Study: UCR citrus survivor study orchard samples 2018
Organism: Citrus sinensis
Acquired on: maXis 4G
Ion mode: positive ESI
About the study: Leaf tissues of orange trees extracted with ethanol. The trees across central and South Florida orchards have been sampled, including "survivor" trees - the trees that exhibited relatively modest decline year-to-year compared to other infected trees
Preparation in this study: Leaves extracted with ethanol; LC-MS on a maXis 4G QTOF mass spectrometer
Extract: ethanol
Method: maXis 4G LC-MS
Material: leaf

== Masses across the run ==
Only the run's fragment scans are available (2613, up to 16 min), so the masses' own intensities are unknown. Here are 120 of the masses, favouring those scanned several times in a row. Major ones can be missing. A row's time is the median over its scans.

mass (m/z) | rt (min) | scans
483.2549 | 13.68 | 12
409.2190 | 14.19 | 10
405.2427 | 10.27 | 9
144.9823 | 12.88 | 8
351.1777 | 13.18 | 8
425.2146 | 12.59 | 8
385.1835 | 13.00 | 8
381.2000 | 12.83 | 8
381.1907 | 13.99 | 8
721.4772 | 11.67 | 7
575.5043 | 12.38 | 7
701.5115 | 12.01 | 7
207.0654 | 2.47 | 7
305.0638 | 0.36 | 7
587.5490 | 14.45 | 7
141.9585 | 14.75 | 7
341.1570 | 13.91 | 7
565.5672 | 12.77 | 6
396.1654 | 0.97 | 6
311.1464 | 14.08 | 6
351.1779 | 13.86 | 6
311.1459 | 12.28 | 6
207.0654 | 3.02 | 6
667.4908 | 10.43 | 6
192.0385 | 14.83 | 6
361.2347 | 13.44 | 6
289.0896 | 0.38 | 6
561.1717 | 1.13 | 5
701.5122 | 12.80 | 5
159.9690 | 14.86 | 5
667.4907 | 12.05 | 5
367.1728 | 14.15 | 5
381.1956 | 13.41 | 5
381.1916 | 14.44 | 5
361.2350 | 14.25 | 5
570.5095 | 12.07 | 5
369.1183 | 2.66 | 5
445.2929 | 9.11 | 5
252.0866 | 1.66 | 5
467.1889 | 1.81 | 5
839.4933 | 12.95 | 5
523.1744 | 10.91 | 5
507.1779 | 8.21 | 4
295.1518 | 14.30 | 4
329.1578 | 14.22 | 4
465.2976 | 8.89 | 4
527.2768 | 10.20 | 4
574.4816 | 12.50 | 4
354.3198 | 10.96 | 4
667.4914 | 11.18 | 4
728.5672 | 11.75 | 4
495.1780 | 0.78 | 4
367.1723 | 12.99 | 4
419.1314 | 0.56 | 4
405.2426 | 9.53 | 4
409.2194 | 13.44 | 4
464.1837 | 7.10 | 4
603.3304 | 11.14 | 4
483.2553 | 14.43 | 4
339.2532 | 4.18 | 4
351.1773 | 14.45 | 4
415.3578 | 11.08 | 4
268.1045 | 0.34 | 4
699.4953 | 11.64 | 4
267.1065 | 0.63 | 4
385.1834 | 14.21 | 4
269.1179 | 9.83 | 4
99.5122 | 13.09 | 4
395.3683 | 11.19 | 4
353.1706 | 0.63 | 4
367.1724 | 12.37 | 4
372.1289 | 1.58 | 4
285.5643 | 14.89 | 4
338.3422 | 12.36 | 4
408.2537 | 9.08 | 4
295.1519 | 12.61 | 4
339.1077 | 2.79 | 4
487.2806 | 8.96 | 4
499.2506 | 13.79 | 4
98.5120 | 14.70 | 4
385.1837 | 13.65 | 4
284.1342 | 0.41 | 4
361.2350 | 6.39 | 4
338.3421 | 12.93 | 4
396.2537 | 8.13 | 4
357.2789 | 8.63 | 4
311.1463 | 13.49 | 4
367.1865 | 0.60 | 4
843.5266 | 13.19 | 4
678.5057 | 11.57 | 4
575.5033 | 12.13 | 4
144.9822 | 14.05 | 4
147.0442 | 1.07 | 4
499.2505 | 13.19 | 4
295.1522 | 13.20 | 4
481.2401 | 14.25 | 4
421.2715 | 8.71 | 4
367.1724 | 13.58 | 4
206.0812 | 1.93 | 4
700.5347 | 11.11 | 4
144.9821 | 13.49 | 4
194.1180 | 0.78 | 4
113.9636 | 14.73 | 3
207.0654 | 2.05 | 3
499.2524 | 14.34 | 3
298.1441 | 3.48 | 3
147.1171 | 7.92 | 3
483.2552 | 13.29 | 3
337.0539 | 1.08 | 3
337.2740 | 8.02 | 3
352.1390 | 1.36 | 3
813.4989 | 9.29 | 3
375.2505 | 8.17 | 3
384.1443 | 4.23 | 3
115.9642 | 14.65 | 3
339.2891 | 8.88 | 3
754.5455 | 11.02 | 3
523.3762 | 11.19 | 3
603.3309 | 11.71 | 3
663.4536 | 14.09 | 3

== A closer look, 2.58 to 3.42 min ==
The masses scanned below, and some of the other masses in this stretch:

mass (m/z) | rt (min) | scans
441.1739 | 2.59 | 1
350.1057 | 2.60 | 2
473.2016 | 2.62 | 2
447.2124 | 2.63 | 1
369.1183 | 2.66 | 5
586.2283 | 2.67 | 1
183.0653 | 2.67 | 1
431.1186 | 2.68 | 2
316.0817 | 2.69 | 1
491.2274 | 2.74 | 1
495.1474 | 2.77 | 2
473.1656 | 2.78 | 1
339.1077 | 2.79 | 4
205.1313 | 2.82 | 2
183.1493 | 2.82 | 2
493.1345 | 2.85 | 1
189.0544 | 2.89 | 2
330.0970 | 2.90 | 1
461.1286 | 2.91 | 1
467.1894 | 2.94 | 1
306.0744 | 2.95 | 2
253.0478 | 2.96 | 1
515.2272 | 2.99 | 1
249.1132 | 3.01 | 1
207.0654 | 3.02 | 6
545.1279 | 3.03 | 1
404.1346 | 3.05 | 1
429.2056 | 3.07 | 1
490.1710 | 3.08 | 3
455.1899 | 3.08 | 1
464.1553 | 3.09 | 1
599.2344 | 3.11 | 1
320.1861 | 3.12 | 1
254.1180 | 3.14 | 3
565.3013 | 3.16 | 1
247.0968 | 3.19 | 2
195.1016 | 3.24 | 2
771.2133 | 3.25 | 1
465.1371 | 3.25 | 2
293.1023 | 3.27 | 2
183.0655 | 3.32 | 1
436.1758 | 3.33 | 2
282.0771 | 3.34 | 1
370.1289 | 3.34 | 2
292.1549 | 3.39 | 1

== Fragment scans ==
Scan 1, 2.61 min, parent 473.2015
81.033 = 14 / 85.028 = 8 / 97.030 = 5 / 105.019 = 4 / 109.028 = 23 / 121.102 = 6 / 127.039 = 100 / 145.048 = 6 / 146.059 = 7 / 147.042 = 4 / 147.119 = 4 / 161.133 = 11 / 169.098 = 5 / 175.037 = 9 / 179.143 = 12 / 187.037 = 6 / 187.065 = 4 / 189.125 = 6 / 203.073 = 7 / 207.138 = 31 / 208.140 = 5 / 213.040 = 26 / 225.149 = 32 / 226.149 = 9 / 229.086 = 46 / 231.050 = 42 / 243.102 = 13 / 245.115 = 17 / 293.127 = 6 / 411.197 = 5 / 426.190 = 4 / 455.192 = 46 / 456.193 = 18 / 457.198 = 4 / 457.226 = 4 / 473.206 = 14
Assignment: The ion is C22H33O11+. Confidence 0.97.
Peak formulas, by exact mass: 81.033 C5H5O+ | 85.028 C4H5O2+ | 105.019 C3H5O4+ | 109.028 C6H5O2+ | 121.102 C9H13+ | 127.039 C6H7O3+ | 179.143 C12H19O+ | 207.138 C13H19O2+ | 213.040 C9H9O6+ | 225.149 C13H21O3+ | 229.086 C14H13O3+ | 231.050 C9H11O7+ | 243.102 C15H15O3+ | 455.192 C22H31O10+ | 473.206 C22H33O11+ precursor

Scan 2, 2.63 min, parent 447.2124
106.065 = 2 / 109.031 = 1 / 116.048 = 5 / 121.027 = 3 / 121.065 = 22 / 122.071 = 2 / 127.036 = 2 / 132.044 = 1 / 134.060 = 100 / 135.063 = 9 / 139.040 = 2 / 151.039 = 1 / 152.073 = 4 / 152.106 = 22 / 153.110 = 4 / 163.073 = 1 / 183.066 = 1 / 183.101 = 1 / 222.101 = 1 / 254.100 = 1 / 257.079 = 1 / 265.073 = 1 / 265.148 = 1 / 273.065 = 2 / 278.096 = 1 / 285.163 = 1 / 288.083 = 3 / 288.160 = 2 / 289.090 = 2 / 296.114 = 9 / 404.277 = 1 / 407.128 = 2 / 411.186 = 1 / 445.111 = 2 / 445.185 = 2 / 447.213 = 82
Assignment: C23H31N2O7+; most likely C23H30N2O7 as [M+H]+. No structure assigned. Confidence 0.97.
Peak formulas, by exact mass: 121.065 C8H9O+ | 134.060 C8H8NO+ | 152.106 C9H14NO+ | 296.114 C14H18NO6+ | 447.213 C23H31N2O7+ precursor
Candidates for C23H30N2O7 [M+H]+, with the chance of each: CNCCc1ccc(OC2OC(COC(=O)c3ccccc3NC)C(O)C(O)C2O)cc1 (in silico) 18% | other 82%

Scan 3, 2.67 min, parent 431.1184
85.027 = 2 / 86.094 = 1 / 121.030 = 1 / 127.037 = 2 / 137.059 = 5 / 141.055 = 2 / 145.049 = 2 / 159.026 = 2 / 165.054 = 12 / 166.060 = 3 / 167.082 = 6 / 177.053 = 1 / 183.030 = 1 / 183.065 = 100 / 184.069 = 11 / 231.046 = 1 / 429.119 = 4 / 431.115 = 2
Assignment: C18H23O12+; most likely C18H22O12 as [M+H]+. No structure assigned. Confidence 0.92.
Peak formulas, by exact mass: 137.059 C8H9O2+ | 165.054 C9H9O3+ | 183.065 C9H11O4+ | 431.115 C18H23O12+ precursor

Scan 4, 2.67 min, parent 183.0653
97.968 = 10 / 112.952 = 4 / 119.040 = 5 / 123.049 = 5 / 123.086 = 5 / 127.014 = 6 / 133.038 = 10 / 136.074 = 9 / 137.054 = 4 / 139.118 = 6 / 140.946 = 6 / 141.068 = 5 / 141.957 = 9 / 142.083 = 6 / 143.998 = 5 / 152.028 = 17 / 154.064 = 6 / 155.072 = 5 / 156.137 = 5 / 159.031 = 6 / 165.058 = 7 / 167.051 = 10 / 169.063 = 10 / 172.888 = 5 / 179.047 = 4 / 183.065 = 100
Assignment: Ion formula probably C9H11O4+.

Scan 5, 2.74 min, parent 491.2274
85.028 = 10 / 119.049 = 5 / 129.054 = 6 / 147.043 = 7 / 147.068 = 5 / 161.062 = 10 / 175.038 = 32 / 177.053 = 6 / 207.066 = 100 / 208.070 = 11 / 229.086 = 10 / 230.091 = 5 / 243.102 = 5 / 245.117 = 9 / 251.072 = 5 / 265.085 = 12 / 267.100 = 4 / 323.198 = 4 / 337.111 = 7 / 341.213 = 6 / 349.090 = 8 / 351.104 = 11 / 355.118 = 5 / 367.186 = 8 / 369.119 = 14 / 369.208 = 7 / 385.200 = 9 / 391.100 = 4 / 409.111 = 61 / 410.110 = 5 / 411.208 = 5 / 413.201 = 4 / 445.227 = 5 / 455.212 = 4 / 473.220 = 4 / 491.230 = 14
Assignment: Ion formula probably C26H35O9+. Confidence 0.81.
Peak formulas, by exact mass: 85.028 C4H5O2+ | 119.049 C8H7O+ | 129.054 C6H9O3+ | 175.038 C10H7O3+ | 207.066 C11H11O4+ | 229.086 C14H13O3+ | 243.102 C15H15O3+ | 245.117 C15H17O3+ | 265.085 C17H13O3+ | 267.100 C17H15O3+ | 349.090 C17H17O8+ | 369.119 C17H21O9+ | 369.208 C23H29O4+ | 385.200 C23H29O5+ | 391.100 C19H19O9+ | 491.230 C26H35O9+ precursor

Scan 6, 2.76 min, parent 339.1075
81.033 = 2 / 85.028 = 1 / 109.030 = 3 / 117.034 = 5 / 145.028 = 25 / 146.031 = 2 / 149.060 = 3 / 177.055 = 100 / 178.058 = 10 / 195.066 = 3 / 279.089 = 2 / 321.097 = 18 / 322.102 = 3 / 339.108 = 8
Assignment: Tentatively HY-N2723, COc1cc(C=CC(=O)OCC2OC(O)C(O)C(O)C2O)ccc1O or a related isomer (C16H20O9, [M+H-H2O]+). Confidence 0.51.
Peak formulas, by exact mass: 117.034 C8H5O+ | 145.028 C9H5O2+ | 177.055 C10H9O3+ | 321.097 C16H17O7+ | 339.108 C16H19O8+ precursor
Candidates for C16H20O9 [M+H-H2O]+, with the chance of each: HY-N2723, COc1cc(C=CC(=O)OCC2OC(O)C(O)C(O)C2O)ccc1O 19% | Feruloyl Hexoside, COc1cc(C=CC(=O)OC2OC(CO)C(O)C(O)C2O)ccc1O 14% | other 67%

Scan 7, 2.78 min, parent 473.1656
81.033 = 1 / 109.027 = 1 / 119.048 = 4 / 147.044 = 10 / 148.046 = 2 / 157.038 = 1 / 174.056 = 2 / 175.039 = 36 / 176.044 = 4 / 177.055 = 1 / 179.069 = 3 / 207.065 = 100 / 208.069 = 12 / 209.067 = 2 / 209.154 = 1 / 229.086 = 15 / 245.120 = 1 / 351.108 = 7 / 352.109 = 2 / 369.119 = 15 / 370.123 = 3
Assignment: Tentatively COc1cc(C=CC(=O)OCC2OC(OC(C)(C)C(=O)O)C(O)C(O)C2O)cc(OC)c1O or a related isomer (C21H28O12, [M+H]+). Confidence 0.52.
Peak formulas, by exact mass: 147.044 C9H7O2+ | 175.039 C10H7O3+ | 207.065 C11H11O4+ | 229.086 C14H13O3+ | 351.108 C17H19O8+ | 369.119 C17H21O9+

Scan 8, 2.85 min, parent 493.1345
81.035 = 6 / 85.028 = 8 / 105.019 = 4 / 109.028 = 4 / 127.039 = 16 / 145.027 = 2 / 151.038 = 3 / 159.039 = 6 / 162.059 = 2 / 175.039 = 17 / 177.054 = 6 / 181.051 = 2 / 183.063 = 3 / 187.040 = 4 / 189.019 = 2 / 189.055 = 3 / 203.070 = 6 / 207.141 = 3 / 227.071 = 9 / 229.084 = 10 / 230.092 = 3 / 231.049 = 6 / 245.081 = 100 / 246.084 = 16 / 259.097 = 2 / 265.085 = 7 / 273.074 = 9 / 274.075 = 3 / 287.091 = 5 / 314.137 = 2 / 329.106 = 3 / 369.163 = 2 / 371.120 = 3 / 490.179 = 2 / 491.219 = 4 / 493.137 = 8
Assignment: The ion is C23H25O12+. Confidence 0.99.
Peak formulas, by exact mass: 85.028 C4H5O2+ | 127.039 C6H7O3+ | 175.039 C10H7O3+ | 177.054 C10H9O3+ | 187.040 C11H7O3+ | 203.070 C12H11O3+ | 227.071 C14H11O3+ | 231.049 C9H11O7+ | 245.081 C14H13O4+ | 265.085 C17H13O3+ | 287.091 C16H15O5+ | 493.137 C23H25O12+ precursor

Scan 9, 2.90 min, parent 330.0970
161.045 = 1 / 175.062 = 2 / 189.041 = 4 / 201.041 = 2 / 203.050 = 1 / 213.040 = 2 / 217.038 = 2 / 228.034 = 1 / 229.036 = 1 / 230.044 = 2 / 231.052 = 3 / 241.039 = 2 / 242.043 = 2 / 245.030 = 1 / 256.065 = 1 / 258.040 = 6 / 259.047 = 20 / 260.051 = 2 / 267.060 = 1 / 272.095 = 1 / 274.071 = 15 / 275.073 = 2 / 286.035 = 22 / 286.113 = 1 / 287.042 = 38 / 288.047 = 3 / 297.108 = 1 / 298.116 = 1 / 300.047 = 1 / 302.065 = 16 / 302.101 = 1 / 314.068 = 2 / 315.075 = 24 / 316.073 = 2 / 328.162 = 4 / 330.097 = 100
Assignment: C17H16NO6+; most likely C17H15NO6 as [M+H]+. No structure assigned. Confidence 0.97.
Peak formulas, by exact mass: 213.040 C9H9O6+ | 230.044 C12H8NO4+ | 258.040 C13H8NO5+ | 259.047 C13H9NO5+• | 274.071 C14H12NO5+ | 286.035 C14H8NO6+ | 287.042 C14H9NO6+• | 302.065 C15H12NO6+ | 315.075 C16H13NO6+• | 330.097 C17H16NO6+ precursor

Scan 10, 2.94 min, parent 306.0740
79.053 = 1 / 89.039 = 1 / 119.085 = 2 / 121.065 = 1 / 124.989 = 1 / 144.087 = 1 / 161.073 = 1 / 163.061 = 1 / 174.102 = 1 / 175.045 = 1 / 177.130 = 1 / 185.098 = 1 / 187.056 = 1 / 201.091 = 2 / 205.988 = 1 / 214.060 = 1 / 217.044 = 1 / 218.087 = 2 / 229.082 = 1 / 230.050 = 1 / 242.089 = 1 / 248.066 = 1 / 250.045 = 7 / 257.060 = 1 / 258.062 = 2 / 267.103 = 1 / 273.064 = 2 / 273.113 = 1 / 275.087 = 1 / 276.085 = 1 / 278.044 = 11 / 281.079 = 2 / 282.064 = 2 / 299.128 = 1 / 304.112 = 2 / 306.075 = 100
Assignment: The ion is C16H13NNaO4+. Another ion of the same compound would help confirm this.

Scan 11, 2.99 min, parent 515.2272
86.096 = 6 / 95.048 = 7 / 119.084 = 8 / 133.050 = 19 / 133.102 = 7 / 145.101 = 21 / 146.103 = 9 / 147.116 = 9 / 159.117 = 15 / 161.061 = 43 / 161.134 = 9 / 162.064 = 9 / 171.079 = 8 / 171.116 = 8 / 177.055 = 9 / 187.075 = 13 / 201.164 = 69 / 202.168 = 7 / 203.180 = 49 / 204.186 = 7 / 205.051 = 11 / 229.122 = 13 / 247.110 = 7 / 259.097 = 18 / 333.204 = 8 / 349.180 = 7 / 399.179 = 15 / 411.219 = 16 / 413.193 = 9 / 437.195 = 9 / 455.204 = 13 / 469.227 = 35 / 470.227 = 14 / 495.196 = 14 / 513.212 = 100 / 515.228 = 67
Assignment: Ion formula probably C28H35O9+. Confidence 0.87.
Peak formulas, by exact mass: 95.048 C6H7O+ | 133.050 C5H9O4+ | 133.102 C10H13+ | 145.101 C11H13+ | 159.117 C12H15+ | 177.055 C10H9O3+ | 187.075 C12H11O2+ | 201.164 C15H21+ | 203.180 C15H23+ | 229.122 C15H17O2+ | 259.097 C15H15O4+ | 349.180 C23H25O3+ | 399.179 C23H27O6+ | 411.219 C25H31O5+ | 437.195 C26H29O6+ | 455.204 C26H31O7+ | 515.228 C28H35O9+ precursor

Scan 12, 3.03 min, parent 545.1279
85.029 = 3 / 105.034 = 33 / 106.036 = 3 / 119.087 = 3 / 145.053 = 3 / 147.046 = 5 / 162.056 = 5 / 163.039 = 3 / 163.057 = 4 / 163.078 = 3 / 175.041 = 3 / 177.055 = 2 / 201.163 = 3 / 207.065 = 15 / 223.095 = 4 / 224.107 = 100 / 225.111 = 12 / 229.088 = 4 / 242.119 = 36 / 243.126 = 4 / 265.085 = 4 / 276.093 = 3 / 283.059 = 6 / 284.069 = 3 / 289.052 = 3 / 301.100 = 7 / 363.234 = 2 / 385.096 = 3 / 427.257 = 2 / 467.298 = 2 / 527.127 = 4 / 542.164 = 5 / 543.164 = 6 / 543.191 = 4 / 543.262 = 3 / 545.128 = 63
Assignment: The ion is C24H26NaO13+. Another ion of the same compound would help confirm this. Some main peaks are unassigned, so the spectrum may be mixed.

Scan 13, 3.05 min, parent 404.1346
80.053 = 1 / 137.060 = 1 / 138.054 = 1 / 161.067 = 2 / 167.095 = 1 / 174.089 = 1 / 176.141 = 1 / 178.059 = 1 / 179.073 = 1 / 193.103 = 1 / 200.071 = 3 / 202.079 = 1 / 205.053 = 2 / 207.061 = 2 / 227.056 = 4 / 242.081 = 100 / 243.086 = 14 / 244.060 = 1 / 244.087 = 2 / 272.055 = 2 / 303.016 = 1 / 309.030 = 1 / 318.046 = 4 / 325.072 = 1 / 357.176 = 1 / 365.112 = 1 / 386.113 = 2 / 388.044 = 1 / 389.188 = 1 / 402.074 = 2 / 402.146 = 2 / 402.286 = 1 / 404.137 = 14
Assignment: C20H22NO8+; most likely C20H21NO8 as [M+H]+. No structure assigned. Confidence 0.95. Class: Quinolines and derivatives.
Peak formulas, by exact mass: 227.056 C10H11O6+ | 242.081 C14H12NO3+ | 404.137 C20H22NO8+ precursor
Candidates for C20H21NO8 [M+H]+, with the chance of each: Cn1c2ccccc2c(=O)c2c(O)cc(OC3OC(CO)C(O)C(O)C3O)cc21 (in silico) 15% | CC1OC2=CC(=O)C=CC2=Nc2ccc(OC3OC(CO)C(O)C(O)C3O)cc21 8% | other 77%

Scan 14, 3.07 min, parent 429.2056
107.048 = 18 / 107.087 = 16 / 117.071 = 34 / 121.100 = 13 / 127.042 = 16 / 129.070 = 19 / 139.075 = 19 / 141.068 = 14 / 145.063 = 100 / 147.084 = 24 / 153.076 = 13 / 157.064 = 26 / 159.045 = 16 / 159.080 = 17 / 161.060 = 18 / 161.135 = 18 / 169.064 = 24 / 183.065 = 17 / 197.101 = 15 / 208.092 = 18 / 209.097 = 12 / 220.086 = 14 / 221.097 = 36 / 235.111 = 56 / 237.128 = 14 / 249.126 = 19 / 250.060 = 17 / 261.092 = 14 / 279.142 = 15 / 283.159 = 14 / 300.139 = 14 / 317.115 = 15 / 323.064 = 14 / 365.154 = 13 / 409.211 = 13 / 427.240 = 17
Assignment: Small ions: 129.070 C10H9+, 121.100 C9H13+.

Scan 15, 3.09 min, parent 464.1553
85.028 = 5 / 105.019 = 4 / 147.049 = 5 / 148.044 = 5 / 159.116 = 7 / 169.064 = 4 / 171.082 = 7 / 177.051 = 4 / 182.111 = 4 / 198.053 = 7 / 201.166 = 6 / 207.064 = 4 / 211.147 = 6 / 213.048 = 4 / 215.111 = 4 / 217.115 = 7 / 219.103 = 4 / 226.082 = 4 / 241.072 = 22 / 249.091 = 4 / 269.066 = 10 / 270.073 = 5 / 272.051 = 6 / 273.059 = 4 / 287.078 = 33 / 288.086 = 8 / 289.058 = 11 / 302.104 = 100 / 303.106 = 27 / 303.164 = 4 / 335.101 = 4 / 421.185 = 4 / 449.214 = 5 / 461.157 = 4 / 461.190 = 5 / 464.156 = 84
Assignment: C22H26NO10+; most likely C22H25NO10 as [M+H]+. No structure assigned. Confidence 0.90. Class: Quinolines and derivatives.
Peak formulas, by exact mass: 85.028 C4H5O2+ | 159.116 C12H15+ | 207.064 C11H11O4+ | 211.147 C16H19+ | 241.072 C11H13O6+ | 269.066 C12H13O7+ | 287.078 C15H13NO5+• | 288.086 C15H14NO5+ | 289.058 C14H11NO6+• | 302.104 C16H16NO5+ | 464.156 C22H26NO10+ precursor

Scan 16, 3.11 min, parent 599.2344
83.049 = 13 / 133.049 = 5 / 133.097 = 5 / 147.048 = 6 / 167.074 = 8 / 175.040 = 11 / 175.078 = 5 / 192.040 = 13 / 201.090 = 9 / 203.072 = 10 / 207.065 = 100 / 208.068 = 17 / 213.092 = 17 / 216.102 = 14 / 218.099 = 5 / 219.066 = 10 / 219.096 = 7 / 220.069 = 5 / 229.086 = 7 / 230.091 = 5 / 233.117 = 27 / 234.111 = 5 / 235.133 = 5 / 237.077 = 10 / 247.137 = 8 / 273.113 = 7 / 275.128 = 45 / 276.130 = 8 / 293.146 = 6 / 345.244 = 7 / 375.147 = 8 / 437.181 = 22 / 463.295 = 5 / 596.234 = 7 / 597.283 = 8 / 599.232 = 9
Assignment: The ion is C28H39O14+. Confidence 0.94.
Peak formulas, by exact mass: 83.049 C5H7O+ | 133.049 C5H9O4+ | 201.090 C13H13O2+ | 207.065 C11H11O4+ | 213.092 C14H13O2+ | 219.066 C12H11O4+ | 229.086 C14H13O3+ | 233.117 C14H17O3+ | 235.133 C14H19O3+ | 237.077 C12H13O5+ | 273.113 C16H17O4+ | 275.128 C16H19O4+ | 345.244 C22H33O3+ | 375.147 C13H27O12+ | 437.181 C22H29O9+ | 599.232 C28H39O14+ precursor

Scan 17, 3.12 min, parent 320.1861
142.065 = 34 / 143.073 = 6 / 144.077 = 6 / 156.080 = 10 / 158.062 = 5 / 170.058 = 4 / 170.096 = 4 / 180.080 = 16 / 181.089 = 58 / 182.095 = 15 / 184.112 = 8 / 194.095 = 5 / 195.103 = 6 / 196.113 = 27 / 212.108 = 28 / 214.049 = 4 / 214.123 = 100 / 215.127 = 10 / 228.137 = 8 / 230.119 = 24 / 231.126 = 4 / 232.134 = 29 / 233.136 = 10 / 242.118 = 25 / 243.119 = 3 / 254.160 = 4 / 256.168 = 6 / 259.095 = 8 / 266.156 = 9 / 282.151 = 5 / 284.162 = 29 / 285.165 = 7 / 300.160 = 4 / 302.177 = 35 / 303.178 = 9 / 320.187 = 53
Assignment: C18H26NO4+; most likely C18H25NO4 as [M+H]+. No structure assigned. Confidence 0.98.
Peak formulas, by exact mass: 142.065 C10H8N+ | 170.096 C12H12N+ | 184.112 C13H14N+ | 214.123 C14H16NO+ | 232.134 C14H18NO2+ | 242.118 C15H16NO2+ | 302.177 C18H24NO3+ | 320.187 C18H26NO4+ precursor

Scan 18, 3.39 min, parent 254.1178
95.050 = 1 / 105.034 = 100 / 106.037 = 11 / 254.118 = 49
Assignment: The ion is C16H16NO2+. Confidence 0.98.
Peak formulas, by exact mass: 105.034 C7H5O+ | 254.118 C16H16NO2+ precursor

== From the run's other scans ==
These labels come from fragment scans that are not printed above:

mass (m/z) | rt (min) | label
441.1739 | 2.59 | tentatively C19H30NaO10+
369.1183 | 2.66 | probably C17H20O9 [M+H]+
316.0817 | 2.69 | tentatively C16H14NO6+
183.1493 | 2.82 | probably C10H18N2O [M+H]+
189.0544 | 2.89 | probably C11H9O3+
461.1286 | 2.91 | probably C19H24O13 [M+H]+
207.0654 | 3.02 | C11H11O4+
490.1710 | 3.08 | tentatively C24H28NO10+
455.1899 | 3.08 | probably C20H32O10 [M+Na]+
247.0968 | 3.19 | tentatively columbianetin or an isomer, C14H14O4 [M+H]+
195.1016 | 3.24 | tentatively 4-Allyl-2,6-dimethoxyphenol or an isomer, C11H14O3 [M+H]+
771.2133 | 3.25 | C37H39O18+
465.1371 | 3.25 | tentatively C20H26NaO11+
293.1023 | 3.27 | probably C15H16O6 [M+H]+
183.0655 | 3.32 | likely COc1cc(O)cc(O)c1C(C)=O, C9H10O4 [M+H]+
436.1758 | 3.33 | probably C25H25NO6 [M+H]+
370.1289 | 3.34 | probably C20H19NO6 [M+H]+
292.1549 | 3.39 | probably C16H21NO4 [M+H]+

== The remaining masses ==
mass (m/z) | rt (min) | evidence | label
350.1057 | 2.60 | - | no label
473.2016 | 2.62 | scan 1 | C22H33O11+
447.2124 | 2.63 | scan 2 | probably C23H30N2O7 [M+H]+
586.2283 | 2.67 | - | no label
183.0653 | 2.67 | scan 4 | tentatively C9H11O4+
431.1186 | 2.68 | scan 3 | probably C18H22O12 [M+H]+
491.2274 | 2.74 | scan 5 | tentatively C26H35O9+
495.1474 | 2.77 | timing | probably [M+Na]+ of the molecule that gives 473.1656 (C21H28O12)
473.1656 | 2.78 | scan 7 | tentatively COc1cc(C=CC(=O)OCC2OC(OC(C)(C)C(=O)O)C(O)C(O)C2O)cc(OC)c1O or an isomer, C21H28O12 [M+H]+
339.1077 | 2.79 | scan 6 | tentatively HY-N2723 or an isomer, C16H20O9 [M+H-H2O]+
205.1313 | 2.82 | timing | probably [M+Na]+ of the molecule that gives 183.1493 (C10H18N2O)
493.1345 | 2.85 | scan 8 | C23H25O12+
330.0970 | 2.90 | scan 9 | probably C17H15NO6 [M+H]+
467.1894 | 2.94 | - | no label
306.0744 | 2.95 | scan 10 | probably C16H13NNaO4+
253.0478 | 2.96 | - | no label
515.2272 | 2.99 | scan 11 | tentatively C28H35O9+
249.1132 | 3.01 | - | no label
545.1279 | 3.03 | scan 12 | probably C24H26NaO13+ (the spectrum may be mixed)
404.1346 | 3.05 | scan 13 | probably C20H21NO8 [M+H]+
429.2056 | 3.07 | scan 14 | no label
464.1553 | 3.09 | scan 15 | probably C22H25NO10 [M+H]+
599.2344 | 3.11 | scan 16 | C28H39O14+
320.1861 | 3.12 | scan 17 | probably C18H25NO4 [M+H]+
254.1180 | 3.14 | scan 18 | C16H16NO2+
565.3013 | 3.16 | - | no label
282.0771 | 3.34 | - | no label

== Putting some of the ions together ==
- At 2.78 min, 2 masses probably come from one molecule, tentatively COc1cc(C=CC(=O)OCC2OC(OC(C)(C)C(=O)O)C(O)C(O)C2O)cc(OC)c1O or an isomer (C21H28O12): 473.1656 [M+H]+ and 495.1474 [M+Na]+.
- At 2.82 min, 2 masses probably come from one molecule, C10H18N2O: 183.1493 [M+H]+ and 205.1313 [M+Na]+.